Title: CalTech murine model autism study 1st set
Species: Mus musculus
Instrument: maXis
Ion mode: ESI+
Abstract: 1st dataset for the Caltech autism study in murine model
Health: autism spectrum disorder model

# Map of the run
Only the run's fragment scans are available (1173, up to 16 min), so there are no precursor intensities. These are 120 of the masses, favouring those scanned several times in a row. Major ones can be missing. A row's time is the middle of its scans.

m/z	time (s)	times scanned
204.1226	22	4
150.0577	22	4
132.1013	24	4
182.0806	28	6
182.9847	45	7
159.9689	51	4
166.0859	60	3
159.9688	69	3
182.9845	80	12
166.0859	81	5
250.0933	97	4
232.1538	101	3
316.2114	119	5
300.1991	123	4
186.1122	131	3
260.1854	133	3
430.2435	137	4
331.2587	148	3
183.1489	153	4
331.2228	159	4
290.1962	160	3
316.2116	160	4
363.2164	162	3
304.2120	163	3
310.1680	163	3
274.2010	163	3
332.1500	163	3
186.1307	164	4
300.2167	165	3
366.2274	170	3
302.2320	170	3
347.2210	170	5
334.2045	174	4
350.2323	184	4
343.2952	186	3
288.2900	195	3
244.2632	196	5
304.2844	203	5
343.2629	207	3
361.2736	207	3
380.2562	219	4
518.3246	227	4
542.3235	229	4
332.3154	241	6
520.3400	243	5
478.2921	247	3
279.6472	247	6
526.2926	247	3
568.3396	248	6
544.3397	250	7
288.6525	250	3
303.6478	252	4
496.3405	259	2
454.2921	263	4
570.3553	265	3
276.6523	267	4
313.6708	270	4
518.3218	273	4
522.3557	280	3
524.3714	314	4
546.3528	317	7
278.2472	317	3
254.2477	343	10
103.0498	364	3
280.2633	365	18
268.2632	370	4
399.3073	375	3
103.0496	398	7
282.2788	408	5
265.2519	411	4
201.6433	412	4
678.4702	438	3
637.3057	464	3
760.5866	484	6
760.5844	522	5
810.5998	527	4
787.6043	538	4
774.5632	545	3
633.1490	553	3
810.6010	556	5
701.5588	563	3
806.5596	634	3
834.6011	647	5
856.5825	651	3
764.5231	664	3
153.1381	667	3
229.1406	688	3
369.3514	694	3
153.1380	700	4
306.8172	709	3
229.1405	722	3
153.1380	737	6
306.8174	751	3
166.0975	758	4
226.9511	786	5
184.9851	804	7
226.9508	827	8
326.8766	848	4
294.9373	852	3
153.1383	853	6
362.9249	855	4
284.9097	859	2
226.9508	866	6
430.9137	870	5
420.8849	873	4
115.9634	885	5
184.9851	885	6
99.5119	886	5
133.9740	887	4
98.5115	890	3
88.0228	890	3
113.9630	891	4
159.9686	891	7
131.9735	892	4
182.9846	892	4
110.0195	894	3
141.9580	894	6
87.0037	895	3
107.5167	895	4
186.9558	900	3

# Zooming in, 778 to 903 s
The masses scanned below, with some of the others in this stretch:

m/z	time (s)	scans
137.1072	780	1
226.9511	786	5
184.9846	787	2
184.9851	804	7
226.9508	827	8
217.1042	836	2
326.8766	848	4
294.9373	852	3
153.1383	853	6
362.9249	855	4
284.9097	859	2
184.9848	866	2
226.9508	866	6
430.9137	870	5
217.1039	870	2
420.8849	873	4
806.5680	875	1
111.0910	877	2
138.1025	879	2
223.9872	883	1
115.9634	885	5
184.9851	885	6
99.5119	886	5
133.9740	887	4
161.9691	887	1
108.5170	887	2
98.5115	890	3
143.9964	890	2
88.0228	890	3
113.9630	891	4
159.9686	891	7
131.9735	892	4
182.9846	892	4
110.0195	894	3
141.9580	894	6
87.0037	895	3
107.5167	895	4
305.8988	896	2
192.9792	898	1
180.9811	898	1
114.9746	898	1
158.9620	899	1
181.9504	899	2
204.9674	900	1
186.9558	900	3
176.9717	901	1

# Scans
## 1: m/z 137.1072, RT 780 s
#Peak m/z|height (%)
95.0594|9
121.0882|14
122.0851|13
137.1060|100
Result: Ion C8H13N2+, likely [M+H]+ of C8H12N2; structure open. (p = 0.99).
Chance of each structure: 0.37 2-Isopropyl-5-methylpyrazine, Cc1cnc(C(C)C)cn1 as [M+H]+ | 0.10 N,n-dimethyl-1,4-phenylenediamine, CN(C)c1ccc(N)cc1 as [M+H]+ | 0.07 1-methyl-5,6,7,8-tetrahydroimidazo[1,2-a]pyridin-1-ium, C[n+]1ccn2c1CCCC2 as [M]+ | 0.46 none of these
Peak formulas, by exact mass: 95.0594 = C5H7N2+ loss of C3H6 | 121.0882 = C8H11N+• | 137.1060 = precursor

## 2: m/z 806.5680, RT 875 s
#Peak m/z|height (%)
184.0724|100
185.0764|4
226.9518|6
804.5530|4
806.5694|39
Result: PC 38:6, C46H80NO8P, [M+H]+; phosphatidylcholine by its class-specific fragments. Only the total of carbons and double bonds is known.
Peak formulas, by exact mass: 184.0724 = C5H15NO4P+ | 806.5694 = precursor

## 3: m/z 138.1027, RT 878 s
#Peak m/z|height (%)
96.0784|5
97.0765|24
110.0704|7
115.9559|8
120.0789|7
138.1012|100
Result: The ion is C7H12N3+. (p = 0.99).
Peak formulas, by exact mass: 97.0765 = C5H9N2+ loss of C2H3N | 110.0704 = C5H8N3+ loss of C2H4 | 138.1012 = precursor

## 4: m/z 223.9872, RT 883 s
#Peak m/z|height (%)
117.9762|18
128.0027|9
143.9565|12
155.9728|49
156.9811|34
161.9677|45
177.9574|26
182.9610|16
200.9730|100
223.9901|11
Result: Likely inorganic or metal-containing ion. (p = 0.80)

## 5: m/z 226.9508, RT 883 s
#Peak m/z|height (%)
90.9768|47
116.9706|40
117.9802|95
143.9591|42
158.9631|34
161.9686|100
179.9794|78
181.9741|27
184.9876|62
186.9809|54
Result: Likely salt cluster ion. (p = 0.80)

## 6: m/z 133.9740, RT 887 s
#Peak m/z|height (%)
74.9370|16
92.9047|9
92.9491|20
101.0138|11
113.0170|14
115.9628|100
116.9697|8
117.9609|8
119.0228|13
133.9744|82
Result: Likely inorganic or metal-containing ion. This scan alone may not settle the call. (p = 0.78)

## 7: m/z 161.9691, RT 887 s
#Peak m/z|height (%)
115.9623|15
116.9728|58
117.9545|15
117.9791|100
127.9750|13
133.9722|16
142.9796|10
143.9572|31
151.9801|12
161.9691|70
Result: Likely inorganic or metal-containing ion. (p = 0.80)

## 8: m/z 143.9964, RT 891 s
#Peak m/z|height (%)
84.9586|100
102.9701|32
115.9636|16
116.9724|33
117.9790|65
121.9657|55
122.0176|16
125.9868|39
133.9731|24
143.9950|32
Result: Likely inorganic or metal-containing ion. (p = 0.80)

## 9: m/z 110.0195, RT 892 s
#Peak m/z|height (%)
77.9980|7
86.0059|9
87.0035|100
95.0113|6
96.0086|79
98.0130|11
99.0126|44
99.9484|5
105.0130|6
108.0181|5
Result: Likely inorganic or metal-containing ion. (p = 0.81)

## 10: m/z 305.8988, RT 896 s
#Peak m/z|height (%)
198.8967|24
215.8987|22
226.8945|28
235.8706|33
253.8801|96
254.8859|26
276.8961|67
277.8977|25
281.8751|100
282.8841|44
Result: Likely inorganic or metal-containing ion. (p = 0.80)

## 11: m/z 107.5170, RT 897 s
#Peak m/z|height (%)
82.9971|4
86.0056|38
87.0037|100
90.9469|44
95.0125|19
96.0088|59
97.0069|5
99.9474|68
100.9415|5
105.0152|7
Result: Unassigned.

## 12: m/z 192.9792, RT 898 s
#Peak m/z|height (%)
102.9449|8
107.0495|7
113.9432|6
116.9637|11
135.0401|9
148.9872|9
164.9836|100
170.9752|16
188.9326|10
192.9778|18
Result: Likely inorganic or metal-containing ion. This scan alone may not settle the call. (p = 0.78)

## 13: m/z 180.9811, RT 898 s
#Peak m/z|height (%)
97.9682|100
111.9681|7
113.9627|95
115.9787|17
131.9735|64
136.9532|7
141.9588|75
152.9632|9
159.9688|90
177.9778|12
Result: Likely inorganic or metal-containing ion. (p = 0.80)

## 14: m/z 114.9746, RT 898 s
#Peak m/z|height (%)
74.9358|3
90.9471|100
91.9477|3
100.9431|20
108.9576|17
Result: Likely inorganic or metal-containing ion. (p = 0.80)

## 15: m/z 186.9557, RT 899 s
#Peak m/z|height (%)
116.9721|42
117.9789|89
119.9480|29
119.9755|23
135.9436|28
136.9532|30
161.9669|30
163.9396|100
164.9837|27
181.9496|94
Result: Likely inorganic or metal-containing ion. (p = 0.80)

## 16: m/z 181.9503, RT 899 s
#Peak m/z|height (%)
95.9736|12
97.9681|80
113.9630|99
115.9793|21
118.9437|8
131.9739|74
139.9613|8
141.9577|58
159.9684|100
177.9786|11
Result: Likely inorganic or metal-containing ion. (p = 0.80)

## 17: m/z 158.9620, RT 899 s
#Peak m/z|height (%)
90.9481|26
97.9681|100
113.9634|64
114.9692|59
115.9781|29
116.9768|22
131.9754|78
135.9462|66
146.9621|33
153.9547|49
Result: Likely salt cluster ion. (p = 0.80)

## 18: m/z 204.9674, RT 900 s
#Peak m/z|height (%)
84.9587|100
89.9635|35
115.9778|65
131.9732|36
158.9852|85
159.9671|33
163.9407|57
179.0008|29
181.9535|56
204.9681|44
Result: No confident match or formula.

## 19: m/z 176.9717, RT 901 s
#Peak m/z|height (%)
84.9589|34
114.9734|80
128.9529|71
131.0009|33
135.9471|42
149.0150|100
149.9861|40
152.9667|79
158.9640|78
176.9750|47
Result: Best ion formula, uncertain: CH7O6P2+. Much of the strong signal is not assigned to this ion.

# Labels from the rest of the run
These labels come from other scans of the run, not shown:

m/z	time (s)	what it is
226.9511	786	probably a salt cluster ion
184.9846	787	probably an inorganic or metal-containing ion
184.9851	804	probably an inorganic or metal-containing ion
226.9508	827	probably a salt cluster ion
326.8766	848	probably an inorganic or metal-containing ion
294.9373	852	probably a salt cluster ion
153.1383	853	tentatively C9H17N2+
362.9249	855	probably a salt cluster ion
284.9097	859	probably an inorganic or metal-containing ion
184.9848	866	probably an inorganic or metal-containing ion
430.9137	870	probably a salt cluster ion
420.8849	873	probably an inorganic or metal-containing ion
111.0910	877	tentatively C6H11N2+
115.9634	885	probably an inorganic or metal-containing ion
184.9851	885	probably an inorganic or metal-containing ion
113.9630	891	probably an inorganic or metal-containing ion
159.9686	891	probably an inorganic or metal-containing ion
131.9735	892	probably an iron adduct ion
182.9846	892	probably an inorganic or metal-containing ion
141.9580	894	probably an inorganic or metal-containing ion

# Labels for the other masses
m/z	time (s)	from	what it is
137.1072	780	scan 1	probably C8H12N2 [M+H]+
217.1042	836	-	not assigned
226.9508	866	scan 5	probably a salt cluster ion
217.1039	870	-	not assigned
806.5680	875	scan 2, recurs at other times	PC 38:6, C46H80NO8P [M+H]+ (perhaps background, or a peak's tail)
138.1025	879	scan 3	C7H12N3+
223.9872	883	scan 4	probably an inorganic or metal-containing ion
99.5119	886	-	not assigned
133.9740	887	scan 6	probably an inorganic or metal-containing ion
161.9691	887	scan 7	probably an inorganic or metal-containing ion
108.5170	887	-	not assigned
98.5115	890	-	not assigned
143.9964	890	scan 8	probably an inorganic or metal-containing ion
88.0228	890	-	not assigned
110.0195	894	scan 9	probably an inorganic or metal-containing ion
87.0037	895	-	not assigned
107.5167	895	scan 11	not assigned
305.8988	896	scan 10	probably an inorganic or metal-containing ion
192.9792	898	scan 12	probably an inorganic or metal-containing ion
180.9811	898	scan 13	probably an inorganic or metal-containing ion
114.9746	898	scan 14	probably an inorganic or metal-containing ion
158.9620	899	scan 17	probably a salt cluster ion
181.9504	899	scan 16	probably an inorganic or metal-containing ion
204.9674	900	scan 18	not assigned
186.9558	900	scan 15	probably an inorganic or metal-containing ion
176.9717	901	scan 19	tentatively CH7O6P2+ (the spectrum may be mixed)